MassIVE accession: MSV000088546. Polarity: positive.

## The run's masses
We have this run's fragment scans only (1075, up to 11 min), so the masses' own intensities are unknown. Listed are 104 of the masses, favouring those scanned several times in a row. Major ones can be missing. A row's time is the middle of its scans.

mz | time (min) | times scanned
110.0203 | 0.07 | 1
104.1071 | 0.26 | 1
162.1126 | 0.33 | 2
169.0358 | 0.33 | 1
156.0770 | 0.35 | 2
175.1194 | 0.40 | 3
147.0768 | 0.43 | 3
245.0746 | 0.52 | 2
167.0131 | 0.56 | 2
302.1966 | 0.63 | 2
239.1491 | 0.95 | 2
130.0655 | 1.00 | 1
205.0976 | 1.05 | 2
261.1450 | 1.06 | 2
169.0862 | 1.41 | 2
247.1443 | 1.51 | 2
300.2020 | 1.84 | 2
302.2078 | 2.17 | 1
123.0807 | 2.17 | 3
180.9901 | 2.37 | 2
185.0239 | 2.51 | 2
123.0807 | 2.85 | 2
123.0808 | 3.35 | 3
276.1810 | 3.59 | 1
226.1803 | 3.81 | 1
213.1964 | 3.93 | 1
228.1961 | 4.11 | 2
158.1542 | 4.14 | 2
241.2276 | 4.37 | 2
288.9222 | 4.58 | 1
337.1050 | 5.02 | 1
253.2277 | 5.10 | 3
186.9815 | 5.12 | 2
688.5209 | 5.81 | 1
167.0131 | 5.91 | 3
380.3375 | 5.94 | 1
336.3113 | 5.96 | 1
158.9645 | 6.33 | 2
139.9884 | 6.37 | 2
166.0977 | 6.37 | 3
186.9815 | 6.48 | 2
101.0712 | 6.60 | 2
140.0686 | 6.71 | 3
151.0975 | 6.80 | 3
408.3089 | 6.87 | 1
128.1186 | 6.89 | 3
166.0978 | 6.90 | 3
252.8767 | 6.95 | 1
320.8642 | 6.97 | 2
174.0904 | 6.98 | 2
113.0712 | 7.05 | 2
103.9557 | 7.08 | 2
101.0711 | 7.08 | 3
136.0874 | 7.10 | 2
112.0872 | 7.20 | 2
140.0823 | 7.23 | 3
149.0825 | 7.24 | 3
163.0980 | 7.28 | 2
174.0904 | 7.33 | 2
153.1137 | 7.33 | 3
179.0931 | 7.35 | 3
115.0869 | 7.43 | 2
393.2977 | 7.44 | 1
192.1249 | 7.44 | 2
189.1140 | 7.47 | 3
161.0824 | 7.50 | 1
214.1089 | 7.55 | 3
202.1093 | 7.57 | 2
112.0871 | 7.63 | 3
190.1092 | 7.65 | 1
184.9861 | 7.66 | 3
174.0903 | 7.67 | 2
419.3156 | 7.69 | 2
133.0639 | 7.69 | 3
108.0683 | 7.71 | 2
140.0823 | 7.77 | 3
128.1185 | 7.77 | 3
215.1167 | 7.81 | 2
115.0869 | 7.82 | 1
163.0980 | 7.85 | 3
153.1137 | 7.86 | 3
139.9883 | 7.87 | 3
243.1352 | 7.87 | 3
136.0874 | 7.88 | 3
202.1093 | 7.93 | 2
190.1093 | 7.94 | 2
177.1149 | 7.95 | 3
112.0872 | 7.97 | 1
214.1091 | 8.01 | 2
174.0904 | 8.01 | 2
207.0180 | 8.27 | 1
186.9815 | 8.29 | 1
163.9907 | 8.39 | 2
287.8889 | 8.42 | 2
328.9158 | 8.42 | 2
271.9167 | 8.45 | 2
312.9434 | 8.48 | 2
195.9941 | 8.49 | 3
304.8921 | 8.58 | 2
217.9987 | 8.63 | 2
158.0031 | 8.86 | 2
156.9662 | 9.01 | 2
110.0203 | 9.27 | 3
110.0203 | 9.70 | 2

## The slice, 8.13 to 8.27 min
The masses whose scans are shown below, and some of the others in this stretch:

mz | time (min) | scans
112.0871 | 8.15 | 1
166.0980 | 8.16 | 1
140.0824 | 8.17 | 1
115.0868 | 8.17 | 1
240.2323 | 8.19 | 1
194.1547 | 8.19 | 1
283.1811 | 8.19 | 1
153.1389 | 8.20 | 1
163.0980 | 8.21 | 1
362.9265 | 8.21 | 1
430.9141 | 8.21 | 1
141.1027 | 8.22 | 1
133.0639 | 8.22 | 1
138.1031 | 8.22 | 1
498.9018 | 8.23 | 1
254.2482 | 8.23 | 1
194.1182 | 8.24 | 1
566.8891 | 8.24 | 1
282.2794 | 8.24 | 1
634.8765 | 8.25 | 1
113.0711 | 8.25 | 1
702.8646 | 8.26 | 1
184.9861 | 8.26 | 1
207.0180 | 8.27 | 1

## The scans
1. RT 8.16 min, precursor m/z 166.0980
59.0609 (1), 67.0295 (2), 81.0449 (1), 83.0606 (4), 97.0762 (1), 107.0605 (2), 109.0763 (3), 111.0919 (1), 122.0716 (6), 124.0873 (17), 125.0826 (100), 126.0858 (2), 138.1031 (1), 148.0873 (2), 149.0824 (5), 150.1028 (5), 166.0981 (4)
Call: Composition C8H12N3O+; not identified further. This scan alone may not settle the call.

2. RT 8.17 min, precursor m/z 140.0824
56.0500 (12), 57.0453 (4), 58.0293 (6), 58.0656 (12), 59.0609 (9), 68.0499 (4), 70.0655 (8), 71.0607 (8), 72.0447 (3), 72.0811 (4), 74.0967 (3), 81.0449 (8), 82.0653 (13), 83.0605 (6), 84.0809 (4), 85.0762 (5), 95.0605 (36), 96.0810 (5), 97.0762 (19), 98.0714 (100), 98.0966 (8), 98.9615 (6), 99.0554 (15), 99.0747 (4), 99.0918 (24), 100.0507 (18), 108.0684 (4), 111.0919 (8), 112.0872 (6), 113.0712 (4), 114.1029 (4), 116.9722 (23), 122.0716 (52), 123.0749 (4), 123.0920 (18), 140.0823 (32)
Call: Likely formula C6H9N3O ([M+H]+, ion C6H10N3O+).
Peaks: 140.0823 = C6H10N3O+ precursor; 122.0716 = C6H8N3+ (H2O lost); 113.0712 = C5H9N2O+ (HCN lost); 112.0872 = C5H10N3+ (CO lost); 100.0507 = C3H6N3O+ (C3H4 lost); 99.0554 = C4H7N2O+ (C2H3N lost); 98.0714 = C4H8N3+ (C2H2O lost); 97.0762 = C5H9N2+ (HNCO lost); 95.0605 = C5H7N2+ (CH3NO lost); 85.0762 = C4H9N2+ (C2HNO lost); 84.0809 = C5H10N+ (CN2O lost); 83.0605 = C4H7N2+ (C2H3NO lost); 82.0653 = C5H8N+ (CH2N2O lost); 81.0449 = C4H5N2+ (C2H5NO lost); 72.0811 = C4H10N+ (C2N2O lost); 71.0607 = C3H7N2+ (C3H3NO lost); 70.0655 = C4H8N+ (C2H2N2O lost); 68.0499 = C4H6N+ (C2H4N2O lost); 59.0609 = C2H7N2+ (C4H3NO lost); 58.0656 = C3H8N+ (C3H2N2O lost); 58.0293 = C2H4NO+ (C4H6N2 lost); 56.0500 = C3H6N+ (C3H4N2O lost)

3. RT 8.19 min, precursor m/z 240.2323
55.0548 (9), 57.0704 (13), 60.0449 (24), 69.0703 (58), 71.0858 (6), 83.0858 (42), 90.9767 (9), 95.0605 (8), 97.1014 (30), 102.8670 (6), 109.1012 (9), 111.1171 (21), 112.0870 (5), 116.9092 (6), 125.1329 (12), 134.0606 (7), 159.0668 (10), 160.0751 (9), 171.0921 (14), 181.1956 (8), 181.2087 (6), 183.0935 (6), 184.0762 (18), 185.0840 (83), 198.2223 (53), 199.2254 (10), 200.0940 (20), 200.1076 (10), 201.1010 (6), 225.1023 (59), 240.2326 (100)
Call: Composition C15H30NO+; not identified further.
Peaks: 240.2326 = C15H30NO+ precursor; 198.2223 = C13H28N+ (C2H2O lost); 181.1956 = C13H25+ (C2H5NO lost); 125.1329 = C9H17+ (C6H13NO lost); 111.1171 = C8H15+ (C7H15NO lost); 109.1012 = C8H13+ (C7H17NO lost); 97.1014 = C7H13+ (C8H17NO lost); 83.0858 = C6H11+ (C9H19NO lost); 71.0858 = C5H11+ (C10H19NO lost); 69.0703 = C5H9+ (C10H21NO lost); 60.0449 = C2H6NO+ (C13H24 lost); 57.0704 = C4H9+ (C11H21NO lost); 55.0548 = C4H7+ (C11H23NO lost)

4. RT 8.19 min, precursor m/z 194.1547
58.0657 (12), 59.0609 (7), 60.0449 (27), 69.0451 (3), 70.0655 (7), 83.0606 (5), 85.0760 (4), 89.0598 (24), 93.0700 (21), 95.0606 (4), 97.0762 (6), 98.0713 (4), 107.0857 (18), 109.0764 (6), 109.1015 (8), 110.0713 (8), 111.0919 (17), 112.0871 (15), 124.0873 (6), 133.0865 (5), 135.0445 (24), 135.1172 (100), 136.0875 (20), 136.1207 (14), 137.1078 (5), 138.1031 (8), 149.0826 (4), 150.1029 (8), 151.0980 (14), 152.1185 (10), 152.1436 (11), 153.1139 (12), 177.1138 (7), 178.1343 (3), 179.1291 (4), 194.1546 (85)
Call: Likely formula C12H19NO ([M+H]+, ion C12H20NO+). This scan alone may not settle the call.
Peaks: 194.1546 = C12H20NO+ precursor; 152.1436 = C10H18N+ (C2H2O lost); 135.1172 = C10H15+ (C2H5NO lost); 109.1015 = C8H13+ (C4H7NO lost); 107.0857 = C8H11+ (C4H9NO lost); 93.0700 = C7H9+ (C5H11NO lost); 70.0655 = C4H8N+ (C8H12O lost); 60.0449 = C2H6NO+ (C10H14 lost); 58.0657 = C3H8N+ (C9H12O lost)

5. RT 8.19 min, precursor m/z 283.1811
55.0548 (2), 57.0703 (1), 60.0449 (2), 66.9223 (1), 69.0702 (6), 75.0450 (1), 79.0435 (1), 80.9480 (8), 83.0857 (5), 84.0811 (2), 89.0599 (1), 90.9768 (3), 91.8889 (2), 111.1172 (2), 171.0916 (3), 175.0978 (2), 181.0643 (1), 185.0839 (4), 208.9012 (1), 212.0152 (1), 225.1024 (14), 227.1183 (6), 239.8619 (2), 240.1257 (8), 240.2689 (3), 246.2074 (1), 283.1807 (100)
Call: [M+H]+ of C18H22N2O; best candidate, uncertain: Malonoben, CC(C)(C)c1cc(C=C(C#N)C#N)cc(C(C)(C)C)c1O.
Chance of each structure for C18H22N2O [M+H]+: 0.55 Malonoben, CC(C)(C)c1cc(C=C(C#N)C#N)cc(C(C)(C)C)c1O; 0.45 other
Peaks: 283.1807 = C18H23N2O+ precursor; 240.1257 = C15H16N2O+•; 227.1183 = C14H15N2O+ (C4H8 lost); 225.1024 = C14H13N2O+ (C4H10 lost); 185.0839 = C12H11NO+•; 181.0643 = C13H9O+ (C5H14N2 lost); 171.0916 = C11H11N2+ (C7H12O lost); 111.1172 = C8H15+ (C10H8N2O lost); 84.0811 = C5H10N+ (C13H13NO lost); 83.0857 = C6H11+; 69.0702 = C5H9+; 60.0449 = C2H6NO+; 57.0703 = C4H9+; 55.0548 = C4H7+

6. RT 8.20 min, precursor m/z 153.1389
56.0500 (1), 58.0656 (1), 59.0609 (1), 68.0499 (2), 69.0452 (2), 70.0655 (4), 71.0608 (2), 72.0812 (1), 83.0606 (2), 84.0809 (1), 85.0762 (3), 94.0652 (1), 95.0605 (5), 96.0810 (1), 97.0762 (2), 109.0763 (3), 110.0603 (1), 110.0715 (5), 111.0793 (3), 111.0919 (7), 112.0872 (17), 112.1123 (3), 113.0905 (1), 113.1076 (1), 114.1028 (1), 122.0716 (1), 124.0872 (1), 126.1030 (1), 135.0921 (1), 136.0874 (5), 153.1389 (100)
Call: Composition C9H17N2+; not identified further.

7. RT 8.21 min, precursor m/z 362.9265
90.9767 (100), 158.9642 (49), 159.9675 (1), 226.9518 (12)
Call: Likely salt cluster ion.

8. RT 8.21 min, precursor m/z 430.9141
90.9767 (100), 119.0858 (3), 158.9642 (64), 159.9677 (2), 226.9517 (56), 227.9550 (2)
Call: Likely salt cluster ion.

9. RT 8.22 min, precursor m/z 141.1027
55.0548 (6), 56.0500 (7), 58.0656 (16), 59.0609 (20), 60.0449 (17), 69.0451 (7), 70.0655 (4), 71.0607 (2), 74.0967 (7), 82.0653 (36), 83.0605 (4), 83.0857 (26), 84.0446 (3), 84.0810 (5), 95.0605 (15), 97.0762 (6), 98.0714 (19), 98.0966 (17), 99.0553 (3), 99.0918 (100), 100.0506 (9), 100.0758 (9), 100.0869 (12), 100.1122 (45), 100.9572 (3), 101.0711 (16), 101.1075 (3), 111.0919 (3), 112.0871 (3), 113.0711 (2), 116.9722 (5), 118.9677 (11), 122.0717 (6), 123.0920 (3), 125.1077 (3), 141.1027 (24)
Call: Likely formula C7H12N2O ([M+H]+, ion C7H13N2O+).
Peaks: 141.1027 = C7H13N2O+ precursor; 101.0711 = C4H9N2O+ (C3H4 lost); 100.0758 = C5H10NO+ (C2H3N lost); 99.0918 = C5H11N2+ (C2H2O lost); 98.0966 = C6H12N+ (HNCO lost); 97.0762 = C5H9N2+ (C2H4O lost); 95.0605 = C5H7N2+ (C2H6O lost); 84.0810 = C5H10N+ (C2H3NO lost); 83.0857 = C6H11+ (CH2N2O lost); 82.0653 = C5H8N+ (C2H5NO lost); 74.0967 = C4H12N+ (C3HNO lost); 70.0655 = C4H8N+ (C3H5NO lost); 69.0451 = C3H5N2+ (C4H8O lost); 60.0449 = C2H6NO+ (C5H7N lost); 59.0609 = C2H7N2+ (C5H6O lost); 58.0656 = C3H8N+ (C4H5NO lost); 56.0500 = C3H6N+ (C4H7NO lost); 55.0548 = C4H7+ (C3H6N2O lost)

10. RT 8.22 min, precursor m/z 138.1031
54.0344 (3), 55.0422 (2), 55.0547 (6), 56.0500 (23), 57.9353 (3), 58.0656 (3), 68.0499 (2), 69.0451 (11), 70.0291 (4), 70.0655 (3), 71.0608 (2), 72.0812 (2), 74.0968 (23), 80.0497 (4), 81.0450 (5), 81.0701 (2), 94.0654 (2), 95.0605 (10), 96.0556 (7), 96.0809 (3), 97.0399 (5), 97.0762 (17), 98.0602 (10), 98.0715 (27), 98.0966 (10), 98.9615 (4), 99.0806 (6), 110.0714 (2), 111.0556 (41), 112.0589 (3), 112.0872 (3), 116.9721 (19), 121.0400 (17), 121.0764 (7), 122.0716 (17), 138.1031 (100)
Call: Composition C7H12N3+; not identified further.
Peaks: 138.1031 = C7H12N3+ precursor; 122.0716 = C6H8N3+ (CH4 lost); 121.0764 = C7H9N2+ (NH3 lost); 112.0872 = C5H10N3+ (C2H2 lost); 110.0714 = C5H8N3+ (C2H4 lost); 98.0966 = C6H12N+ (CN2 lost); 98.0715 = C4H8N3+ (C3H4 lost); 97.0762 = C5H9N2+ (C2H3N lost); 96.0809 = C6H10N+ (CH2N2 lost); 96.0556 = C4H6N3+ (C3H6 lost); 95.0605 = C5H7N2+ (C2H5N lost); 94.0654 = C6H8N+ (CH4N2 lost); 81.0701 = C6H9+ (CH3N3 lost); 81.0450 = C4H5N2+ (C3H7N lost); 80.0497 = C5H6N+ (C2H6N2 lost); 72.0812 = C4H10N+ (C3H2N2 lost); 71.0608 = C3H7N2+ (C4H5N lost); 70.0655 = C4H8N+ (C3H4N2 lost); 69.0451 = C3H5N2+ (C4H7N lost); 68.0499 = C4H6N+ (C3H6N2 lost); 58.0656 = C3H8N+ (C4H4N2 lost); 56.0500 = C3H6N+ (C4H6N2 lost); 55.0547 = C4H7+ (C3H5N3 lost); 54.0344 = C3H4N+ (C4H8N2 lost)

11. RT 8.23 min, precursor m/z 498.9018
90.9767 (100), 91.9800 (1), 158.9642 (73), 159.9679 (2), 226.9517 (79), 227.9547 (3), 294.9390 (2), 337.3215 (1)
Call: Likely salt cluster ion.

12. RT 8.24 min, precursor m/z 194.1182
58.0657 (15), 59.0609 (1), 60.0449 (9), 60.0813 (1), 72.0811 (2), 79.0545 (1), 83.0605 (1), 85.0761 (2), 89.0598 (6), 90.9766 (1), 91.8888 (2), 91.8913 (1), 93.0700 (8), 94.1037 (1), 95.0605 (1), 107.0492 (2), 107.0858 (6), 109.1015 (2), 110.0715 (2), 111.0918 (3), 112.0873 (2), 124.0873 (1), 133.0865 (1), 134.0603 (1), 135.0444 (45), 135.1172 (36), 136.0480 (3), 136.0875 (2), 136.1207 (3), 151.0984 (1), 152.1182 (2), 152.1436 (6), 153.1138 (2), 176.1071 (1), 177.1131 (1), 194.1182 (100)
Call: Best ion formula, uncertain: C11H16NO2+.
Peaks: 194.1182 = C11H16NO2+ precursor; 135.1172 = C10H15+ (CHNO2 lost); 135.0444 = C8H7O2+ (C3H9N lost); 109.1015 = C8H13+ (C3H3NO2 lost); 107.0858 = C8H11+ (C3H5NO2 lost); 107.0492 = C7H7O+ (C4H9NO lost); 93.0700 = C7H9+ (C4H7NO2 lost); 60.0449 = C2H6NO+ (C9H10O lost); 58.0657 = C3H8N+ (C8H8O2 lost)

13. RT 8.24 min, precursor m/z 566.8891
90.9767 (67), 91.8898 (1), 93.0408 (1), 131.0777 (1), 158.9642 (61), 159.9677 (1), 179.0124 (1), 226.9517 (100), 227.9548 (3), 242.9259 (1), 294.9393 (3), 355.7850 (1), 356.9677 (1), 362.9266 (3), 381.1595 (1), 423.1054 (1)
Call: Likely salt cluster ion.

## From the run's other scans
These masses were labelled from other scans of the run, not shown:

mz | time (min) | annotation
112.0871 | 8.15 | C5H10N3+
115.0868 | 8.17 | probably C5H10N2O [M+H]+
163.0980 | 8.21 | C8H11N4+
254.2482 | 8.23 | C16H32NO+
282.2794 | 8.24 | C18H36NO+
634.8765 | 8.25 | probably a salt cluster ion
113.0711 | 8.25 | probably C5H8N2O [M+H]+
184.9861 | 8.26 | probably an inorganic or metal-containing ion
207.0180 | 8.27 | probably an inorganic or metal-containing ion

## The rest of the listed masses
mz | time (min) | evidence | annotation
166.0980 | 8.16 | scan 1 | probably C8H12N3O+
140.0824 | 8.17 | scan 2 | probably C6H9N3O [M+H]+
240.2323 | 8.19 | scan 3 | C15H30NO+
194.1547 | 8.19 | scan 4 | probably C12H19NO [M+H]+
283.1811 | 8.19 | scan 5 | tentatively Malonoben, C18H22N2O [M+H]+, usually a lab contaminant
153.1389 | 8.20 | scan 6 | probably C9H17N2+
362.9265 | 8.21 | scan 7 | probably a salt cluster ion
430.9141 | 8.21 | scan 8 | probably a salt cluster ion
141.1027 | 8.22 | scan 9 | probably C7H12N2O [M+H]+
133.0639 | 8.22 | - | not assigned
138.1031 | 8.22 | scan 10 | C7H12N3+
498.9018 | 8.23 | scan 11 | probably a salt cluster ion
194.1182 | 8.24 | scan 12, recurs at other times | tentatively C11H16NO2+ (perhaps background, or a peak's tail)
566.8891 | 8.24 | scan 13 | probably a salt cluster ion
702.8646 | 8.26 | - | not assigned